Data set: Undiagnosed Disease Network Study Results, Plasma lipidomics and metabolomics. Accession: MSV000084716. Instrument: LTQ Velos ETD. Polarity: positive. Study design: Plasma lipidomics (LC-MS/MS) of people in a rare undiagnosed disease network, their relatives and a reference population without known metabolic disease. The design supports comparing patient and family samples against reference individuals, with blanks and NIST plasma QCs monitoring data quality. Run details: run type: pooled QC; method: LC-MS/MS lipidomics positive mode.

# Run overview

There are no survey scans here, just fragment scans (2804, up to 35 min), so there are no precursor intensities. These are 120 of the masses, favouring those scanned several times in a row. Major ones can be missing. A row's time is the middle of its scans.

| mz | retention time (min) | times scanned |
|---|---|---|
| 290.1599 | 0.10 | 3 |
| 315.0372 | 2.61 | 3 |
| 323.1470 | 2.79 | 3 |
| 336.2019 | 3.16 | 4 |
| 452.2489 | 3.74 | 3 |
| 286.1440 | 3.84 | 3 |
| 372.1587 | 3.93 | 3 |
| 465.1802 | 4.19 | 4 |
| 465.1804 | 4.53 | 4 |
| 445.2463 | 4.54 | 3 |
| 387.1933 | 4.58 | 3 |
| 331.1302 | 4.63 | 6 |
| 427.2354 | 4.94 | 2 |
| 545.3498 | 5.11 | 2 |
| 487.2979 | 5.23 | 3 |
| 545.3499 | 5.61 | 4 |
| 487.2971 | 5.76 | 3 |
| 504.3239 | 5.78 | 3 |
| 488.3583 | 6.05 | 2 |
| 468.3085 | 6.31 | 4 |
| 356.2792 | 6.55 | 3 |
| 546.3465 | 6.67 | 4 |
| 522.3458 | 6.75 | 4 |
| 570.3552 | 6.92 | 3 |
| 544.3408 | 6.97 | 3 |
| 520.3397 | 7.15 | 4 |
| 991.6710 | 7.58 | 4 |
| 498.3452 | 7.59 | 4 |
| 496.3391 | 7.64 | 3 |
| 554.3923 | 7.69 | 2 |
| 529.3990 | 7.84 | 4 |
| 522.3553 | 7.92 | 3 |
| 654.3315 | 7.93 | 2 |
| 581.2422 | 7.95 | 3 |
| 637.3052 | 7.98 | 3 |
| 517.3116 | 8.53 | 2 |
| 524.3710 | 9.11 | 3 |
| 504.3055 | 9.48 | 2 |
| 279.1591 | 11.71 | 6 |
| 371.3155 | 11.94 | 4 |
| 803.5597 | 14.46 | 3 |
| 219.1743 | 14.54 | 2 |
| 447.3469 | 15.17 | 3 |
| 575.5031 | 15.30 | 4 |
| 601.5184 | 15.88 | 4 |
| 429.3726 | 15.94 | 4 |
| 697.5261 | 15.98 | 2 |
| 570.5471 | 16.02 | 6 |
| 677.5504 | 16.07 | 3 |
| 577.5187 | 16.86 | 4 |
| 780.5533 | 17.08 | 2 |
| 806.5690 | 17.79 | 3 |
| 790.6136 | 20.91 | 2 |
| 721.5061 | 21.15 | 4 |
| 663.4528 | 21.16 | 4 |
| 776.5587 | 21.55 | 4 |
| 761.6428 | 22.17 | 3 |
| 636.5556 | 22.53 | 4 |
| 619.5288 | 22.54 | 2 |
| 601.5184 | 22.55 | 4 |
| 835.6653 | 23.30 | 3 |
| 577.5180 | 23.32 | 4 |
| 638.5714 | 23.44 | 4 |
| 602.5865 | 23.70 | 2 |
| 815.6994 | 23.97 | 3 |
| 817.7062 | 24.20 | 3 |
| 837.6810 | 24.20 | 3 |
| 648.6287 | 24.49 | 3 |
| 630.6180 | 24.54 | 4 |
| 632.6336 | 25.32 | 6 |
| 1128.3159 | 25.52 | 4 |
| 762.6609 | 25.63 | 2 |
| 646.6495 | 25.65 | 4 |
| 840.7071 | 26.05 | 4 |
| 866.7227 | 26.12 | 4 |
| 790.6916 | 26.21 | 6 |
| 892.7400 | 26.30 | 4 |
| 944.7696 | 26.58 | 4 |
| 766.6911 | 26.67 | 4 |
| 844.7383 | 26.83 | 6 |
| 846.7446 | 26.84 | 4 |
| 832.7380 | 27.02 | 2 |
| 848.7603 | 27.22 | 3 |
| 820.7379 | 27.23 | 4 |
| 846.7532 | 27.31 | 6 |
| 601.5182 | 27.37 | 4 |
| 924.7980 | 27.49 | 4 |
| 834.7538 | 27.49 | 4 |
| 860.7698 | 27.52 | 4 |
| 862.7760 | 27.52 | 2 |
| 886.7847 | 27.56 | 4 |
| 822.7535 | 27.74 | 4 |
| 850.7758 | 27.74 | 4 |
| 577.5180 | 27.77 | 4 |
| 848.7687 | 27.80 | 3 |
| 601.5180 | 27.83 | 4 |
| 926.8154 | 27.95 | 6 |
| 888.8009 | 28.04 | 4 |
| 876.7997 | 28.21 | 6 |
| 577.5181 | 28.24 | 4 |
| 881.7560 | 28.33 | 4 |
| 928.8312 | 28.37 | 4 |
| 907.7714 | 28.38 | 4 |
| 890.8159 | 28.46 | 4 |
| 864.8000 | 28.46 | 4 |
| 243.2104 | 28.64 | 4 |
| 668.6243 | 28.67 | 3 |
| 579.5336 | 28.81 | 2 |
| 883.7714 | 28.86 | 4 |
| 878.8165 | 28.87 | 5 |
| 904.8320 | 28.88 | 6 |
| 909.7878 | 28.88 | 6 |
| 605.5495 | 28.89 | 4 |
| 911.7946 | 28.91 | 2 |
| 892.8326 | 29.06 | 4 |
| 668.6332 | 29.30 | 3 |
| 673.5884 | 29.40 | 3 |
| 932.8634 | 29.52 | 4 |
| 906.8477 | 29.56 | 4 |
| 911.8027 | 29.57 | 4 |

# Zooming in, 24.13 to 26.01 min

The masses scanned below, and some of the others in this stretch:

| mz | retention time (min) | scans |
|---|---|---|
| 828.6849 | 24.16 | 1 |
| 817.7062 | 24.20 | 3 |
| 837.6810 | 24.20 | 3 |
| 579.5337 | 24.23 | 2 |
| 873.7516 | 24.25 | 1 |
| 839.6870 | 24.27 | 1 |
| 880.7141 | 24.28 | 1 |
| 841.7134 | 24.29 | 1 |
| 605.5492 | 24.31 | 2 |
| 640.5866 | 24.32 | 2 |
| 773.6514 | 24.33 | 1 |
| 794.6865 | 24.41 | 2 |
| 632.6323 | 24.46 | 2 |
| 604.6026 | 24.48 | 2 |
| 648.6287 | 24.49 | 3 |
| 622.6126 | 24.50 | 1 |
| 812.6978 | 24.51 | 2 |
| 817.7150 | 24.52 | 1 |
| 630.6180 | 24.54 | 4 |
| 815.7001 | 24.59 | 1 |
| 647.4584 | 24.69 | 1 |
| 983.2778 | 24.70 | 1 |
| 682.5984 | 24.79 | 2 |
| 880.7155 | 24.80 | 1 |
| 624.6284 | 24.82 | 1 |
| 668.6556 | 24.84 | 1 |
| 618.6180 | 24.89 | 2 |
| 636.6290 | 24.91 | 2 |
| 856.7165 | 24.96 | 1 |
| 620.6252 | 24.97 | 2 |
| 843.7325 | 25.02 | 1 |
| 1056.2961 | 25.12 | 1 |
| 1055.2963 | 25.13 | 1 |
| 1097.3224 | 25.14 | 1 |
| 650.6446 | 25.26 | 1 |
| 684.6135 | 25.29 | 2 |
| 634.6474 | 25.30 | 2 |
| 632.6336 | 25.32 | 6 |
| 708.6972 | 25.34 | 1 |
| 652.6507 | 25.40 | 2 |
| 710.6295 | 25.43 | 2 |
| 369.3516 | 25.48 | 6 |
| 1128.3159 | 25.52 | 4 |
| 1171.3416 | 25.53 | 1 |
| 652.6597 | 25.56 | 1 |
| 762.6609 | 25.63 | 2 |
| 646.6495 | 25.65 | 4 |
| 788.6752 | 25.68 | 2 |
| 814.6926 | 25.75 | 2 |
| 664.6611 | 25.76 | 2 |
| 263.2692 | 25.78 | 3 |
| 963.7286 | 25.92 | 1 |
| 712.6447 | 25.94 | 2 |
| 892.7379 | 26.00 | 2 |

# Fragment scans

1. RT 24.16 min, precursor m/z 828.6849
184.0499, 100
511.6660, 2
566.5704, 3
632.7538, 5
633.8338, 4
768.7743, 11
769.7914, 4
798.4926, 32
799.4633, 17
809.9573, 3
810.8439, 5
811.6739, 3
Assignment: The ion is C48H95NO7P+. This scan alone may not settle the call.

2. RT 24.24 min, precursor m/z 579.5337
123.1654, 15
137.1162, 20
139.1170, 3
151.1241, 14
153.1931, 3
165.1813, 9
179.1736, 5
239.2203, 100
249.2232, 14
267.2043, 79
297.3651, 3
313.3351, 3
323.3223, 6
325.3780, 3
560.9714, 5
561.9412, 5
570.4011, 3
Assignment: The ion is C37H71O4+. This scan alone may not settle the call.

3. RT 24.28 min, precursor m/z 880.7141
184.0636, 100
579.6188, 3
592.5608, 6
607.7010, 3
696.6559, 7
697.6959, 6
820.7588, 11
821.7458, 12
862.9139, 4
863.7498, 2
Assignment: Tentative composition C52H99NO7P+. This scan alone may not settle the call.

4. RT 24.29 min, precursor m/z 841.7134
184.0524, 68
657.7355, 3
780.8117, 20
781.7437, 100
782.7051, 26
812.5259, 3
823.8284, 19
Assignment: Tentative composition C49H98N2O6P+. This scan alone may not settle the call.

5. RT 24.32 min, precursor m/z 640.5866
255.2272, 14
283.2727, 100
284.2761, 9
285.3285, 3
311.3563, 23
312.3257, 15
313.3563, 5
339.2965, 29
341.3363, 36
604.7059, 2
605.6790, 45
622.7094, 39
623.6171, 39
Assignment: Tentative composition C39H78NO5+. Some main peaks are unassigned, so the spectrum may be mixed.

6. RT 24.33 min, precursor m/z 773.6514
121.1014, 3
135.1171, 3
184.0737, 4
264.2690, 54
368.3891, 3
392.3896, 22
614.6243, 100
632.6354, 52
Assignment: Likely the lipid PE-Cer 42:1;O2 (C44H89N2O6P, [M+H]+).
Peaks: 264.2690 C18H34N+; 392.3896 C26H50NO+; 614.6243 C42H80NO+; 632.6354 C42H82NO2+

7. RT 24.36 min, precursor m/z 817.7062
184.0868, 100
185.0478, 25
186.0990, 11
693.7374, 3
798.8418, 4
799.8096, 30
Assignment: Tentative composition C47H96N2O6P+. What was isolated is the M+2 isotope of that ion.

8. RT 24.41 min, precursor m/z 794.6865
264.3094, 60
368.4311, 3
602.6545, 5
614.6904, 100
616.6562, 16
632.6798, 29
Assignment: The ion is C48H92NO7+. This scan alone may not settle the call.

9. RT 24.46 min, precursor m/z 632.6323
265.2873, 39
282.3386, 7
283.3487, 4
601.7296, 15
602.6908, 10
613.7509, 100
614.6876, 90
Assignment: Reads as inorganic or metal-containing ion.

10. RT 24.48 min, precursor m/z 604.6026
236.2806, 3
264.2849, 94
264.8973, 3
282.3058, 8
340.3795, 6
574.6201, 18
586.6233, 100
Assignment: Reads as inorganic or metal-containing ion.

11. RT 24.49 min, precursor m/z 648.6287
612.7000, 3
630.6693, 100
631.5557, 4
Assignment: Tentative composition C42H82NO3+. Some main peaks are unassigned, so the spectrum may be mixed.

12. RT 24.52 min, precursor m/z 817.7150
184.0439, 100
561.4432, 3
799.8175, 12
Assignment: Ion C47H98N2O6P+, likely [M+H]+ of C47H97N2O6P; structure open. Class: Sphingolipids. This scan alone may not settle the call.

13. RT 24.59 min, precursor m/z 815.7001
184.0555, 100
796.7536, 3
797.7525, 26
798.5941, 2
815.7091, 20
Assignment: The ion is C47H96N2O6P+. This scan alone may not settle the call. Some main peaks are unassigned, so the spectrum may be mixed.

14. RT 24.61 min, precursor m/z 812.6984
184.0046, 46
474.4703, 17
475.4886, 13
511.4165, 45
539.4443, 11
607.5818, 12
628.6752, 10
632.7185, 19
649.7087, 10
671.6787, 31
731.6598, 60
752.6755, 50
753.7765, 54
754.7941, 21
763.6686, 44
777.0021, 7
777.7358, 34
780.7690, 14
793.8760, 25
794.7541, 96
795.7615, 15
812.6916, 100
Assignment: Neutral losses: C2H4O2 to 752.6755, C2H8NO4P to 671.6787.

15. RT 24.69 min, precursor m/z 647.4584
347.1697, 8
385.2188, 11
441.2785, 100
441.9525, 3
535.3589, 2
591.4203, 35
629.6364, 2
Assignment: The ion is C42H64O3P+. This scan alone may not settle the call.

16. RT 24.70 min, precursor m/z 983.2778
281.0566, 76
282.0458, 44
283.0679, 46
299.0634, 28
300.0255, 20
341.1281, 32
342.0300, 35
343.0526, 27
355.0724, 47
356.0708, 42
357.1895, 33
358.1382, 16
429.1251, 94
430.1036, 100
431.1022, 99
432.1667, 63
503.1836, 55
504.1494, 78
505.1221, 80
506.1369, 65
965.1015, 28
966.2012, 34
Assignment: Reads as siloxane background ion. This scan alone may not settle the call.

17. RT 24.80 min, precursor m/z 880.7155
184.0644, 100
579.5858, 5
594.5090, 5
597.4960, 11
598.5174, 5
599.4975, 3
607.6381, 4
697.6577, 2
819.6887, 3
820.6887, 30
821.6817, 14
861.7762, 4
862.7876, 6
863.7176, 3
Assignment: The ion is C52H99NO7P+. This scan alone may not settle the call.
Peaks: 579.5858 C42H75+; 821.6817 C50H94O6P+ (C2H5NO lost)

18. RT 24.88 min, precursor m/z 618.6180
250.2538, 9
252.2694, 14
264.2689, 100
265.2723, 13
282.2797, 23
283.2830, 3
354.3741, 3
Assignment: The ion is C41H80NO2+. Class: Sphingolipids.
Peaks: 250.2538 C17H32N+; 252.2694 C17H34N+; 264.2689 C18H34N+; 282.2797 C18H36NO+

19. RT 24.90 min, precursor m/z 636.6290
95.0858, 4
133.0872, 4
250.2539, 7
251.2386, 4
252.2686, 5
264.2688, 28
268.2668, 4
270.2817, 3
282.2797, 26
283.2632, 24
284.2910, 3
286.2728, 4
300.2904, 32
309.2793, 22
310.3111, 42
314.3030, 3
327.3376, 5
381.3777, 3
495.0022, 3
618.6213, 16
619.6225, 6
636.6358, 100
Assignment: [M+H]+ of Cer 18:1;O2/23:0, C41H81NO3 (rule-based lipid annotation).
Peaks: 95.0858 C7H11+; 250.2539 C17H32N+; 252.2686 C17H34N+; 264.2688 C18H34N+; 282.2797 C18H36NO+; 283.2632 C18H35O2+; 300.2904 C18H38NO2+; 309.2793 C20H37O2+; 310.3111 C20H40NO+; 618.6213 C41H80NO2+ (H2O lost); 636.6358 C41H82NO3+ (precursor)

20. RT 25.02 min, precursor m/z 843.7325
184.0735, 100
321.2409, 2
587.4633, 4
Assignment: Level 3: SM 44:1;O2 | C49H99N2O6P | [M+H]+. Sum composition; the individual chains are not resolved.
Peaks: 184.0735 C5H15NO4P+

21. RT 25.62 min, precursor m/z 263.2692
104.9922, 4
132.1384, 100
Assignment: Tentative composition C14H35N2O2+.
Peaks: 132.1384 C7H18NO+

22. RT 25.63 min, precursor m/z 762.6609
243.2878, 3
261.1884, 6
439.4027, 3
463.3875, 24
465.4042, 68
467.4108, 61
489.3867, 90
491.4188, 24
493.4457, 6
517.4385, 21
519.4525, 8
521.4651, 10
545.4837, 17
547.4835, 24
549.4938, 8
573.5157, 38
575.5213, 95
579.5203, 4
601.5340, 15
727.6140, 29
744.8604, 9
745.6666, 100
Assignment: Tentative composition C47H88NO6+.

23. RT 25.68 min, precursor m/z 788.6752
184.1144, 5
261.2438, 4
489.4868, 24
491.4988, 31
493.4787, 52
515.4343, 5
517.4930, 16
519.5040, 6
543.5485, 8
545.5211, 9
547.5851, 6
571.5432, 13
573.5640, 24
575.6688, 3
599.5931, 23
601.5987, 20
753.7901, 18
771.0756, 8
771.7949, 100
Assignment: Tentative composition C49H90NO6+.

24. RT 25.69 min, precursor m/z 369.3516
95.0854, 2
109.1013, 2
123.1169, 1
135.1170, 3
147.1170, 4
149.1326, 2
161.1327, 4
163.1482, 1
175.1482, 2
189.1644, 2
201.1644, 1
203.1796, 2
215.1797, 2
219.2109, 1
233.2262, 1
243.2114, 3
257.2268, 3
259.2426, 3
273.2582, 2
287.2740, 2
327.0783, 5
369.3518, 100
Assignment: Tentatively Cholesterol, CC(C)CCCC(C)C1CCC2C3CC=C4CC(O)CCC4(C)C3CCC12C (C27H46O, [M+H-H2O]+). Class: Steroids and steroid derivatives.
Peaks: 95.0854 C7H11+; 109.1013 C8H13+; 123.1169 C9H15+; 135.1170 C10H15+; 147.1170 C11H15+; 149.1326 C11H17+; 161.1327 C12H17+; 163.1482 C12H19+; 175.1482 C13H19+; 189.1644 C14H21+; 201.1644 C15H21+; 203.1796 C15H23+; 215.1797 C16H23+; 219.2109 C16H27+; 233.2262 C17H29+; 243.2114 C18H27+; 257.2268 C19H29+; 259.2426 C19H31+; 273.2582 C20H33+ (C7H12 lost); 287.2740 C21H35+ (C6H10 lost); 369.3518 C27H45+ (precursor)
Candidates for C27H46O [M+H-H2O]+, with the chance of each: Cholesterol, CC(C)CCCC(C)C1CCC2C3CC=C4CC(O)CCC4(C)C3CCC12C (0.60); something else (0.40)

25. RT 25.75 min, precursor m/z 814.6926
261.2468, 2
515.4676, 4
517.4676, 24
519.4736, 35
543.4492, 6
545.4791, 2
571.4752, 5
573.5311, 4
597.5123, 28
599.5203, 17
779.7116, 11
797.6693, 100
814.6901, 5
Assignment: Tentative composition C51H92NO6+. This scan alone may not settle the call.
Peaks: 597.5123 C39H67NO3+•; 797.6693 C51H89O6+ (NH3 lost); 814.6901 C51H92NO6+ (precursor)

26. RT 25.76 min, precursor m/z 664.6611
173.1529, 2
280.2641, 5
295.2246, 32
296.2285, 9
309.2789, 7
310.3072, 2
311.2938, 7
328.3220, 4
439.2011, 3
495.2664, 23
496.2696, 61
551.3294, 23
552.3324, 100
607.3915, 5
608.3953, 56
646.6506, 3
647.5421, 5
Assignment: Tentative composition C43H86NO3+. Some main peaks are unassigned, so the spectrum may be mixed.

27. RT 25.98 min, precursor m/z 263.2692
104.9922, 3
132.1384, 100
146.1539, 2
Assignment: Tentative composition C14H35N2O2+.
Peaks: 132.1384 C7H18NO+

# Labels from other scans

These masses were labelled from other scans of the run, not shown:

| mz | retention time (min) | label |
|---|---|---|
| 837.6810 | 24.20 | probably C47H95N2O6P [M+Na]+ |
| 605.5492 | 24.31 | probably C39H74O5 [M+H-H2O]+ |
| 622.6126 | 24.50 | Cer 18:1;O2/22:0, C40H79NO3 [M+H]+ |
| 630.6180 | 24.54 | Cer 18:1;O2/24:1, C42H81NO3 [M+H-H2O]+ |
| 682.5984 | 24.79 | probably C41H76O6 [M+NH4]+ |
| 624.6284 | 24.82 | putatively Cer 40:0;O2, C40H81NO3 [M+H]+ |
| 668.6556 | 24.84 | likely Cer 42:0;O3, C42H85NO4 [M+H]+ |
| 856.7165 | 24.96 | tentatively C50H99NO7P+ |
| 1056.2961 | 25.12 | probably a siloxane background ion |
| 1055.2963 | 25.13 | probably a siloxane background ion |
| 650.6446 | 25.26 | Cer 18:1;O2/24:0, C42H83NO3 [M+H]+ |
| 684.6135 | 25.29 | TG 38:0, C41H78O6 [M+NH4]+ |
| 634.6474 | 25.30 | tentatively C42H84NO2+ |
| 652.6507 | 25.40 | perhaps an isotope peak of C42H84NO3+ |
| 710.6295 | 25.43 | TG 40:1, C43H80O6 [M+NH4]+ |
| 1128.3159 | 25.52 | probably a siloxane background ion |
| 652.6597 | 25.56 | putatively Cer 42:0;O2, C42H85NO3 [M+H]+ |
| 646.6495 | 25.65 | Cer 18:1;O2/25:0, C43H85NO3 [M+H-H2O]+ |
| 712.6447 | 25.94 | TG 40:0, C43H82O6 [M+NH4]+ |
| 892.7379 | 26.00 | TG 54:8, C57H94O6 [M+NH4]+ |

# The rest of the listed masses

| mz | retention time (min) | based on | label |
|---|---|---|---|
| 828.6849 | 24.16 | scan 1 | probably C48H95NO7P+ |
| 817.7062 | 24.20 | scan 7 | perhaps an isotope peak of C47H96N2O6P+ |
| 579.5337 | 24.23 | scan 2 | probably C37H71O4+ |
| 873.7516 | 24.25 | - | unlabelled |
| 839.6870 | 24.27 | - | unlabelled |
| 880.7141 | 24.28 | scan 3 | tentatively C52H99NO7P+ |
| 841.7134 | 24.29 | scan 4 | tentatively C49H98N2O6P+ |
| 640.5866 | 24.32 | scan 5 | tentatively C39H78NO5+ (the spectrum may be mixed) |
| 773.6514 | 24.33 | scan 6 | likely PE-Cer 42:1;O2, C44H89N2O6P [M+H]+ |
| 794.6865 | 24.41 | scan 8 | probably C48H92NO7+ |
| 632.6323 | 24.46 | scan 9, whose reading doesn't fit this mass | unlabelled |
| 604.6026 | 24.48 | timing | probably [M+H-H2O]+ of the molecule that gives 622.6126 (Cer 18:1;O2/22:0) |
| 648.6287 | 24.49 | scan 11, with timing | probably [M+H]+ of the molecule that gives 630.6180 (Cer 18:1;O2/24:1) |
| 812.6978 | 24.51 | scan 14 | unlabelled |
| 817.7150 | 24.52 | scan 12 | probably C47H97N2O6P [M+H]+ |
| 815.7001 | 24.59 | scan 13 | probably C47H96N2O6P+ (the spectrum may be mixed) |
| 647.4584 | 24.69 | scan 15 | probably C42H64O3P+ |
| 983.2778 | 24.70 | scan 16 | probably a siloxane background ion |
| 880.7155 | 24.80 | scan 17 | probably C52H99NO7P+ |
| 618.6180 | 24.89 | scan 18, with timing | probably [M+H-H2O]+ of the molecule that gives 636.6290 (Cer 18:1;O2/23:0) |
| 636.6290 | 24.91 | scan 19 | Cer 18:1;O2/23:0, C41H81NO3 [M+H]+ |
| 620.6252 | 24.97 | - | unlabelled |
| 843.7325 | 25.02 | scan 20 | SM 44:1;O2, C49H99N2O6P [M+H]+ |
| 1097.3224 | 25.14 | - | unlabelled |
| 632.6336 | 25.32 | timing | probably [M+H-H2O]+ of the molecule that gives 650.6446 (Cer 18:1;O2/24:0) |
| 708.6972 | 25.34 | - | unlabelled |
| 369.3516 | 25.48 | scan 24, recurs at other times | tentatively Cholesterol, C27H46O [M+H-H2O]+ (perhaps background, or a peak's tail) |
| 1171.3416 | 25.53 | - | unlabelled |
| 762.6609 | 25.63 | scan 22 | tentatively C47H88NO6+ |
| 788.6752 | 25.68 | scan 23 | tentatively C49H90NO6+ |
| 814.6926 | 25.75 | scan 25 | tentatively C51H92NO6+ |
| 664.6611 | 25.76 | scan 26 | tentatively C43H86NO3+ (the spectrum may be mixed) |
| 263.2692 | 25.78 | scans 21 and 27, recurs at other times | tentatively C14H35N2O2+ (perhaps background, or a peak's tail) |
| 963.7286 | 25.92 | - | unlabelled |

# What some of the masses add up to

- At 24.50 min, 2 masses probably come from one molecule, Cer 18:1;O2/22:0 (C40H79NO3): 622.6126 [M+H]+ and 604.6026 [M+H-H2O]+.
- At 24.54 min, 2 masses probably come from one molecule, Cer 18:1;O2/24:1 (C42H81NO3): 630.6180 [M+H-H2O]+ and 648.6287 [M+H]+.
- At 24.91 min, 2 masses probably come from one molecule, Cer 18:1;O2/23:0 (C41H81NO3): 636.6290 [M+H]+ and 618.6180 [M+H-H2O]+.
- At 25.26 min, 2 masses probably come from one molecule, Cer 18:1;O2/24:0 (C42H83NO3): 650.6446 [M+H]+ and 632.6336 [M+H-H2O]+.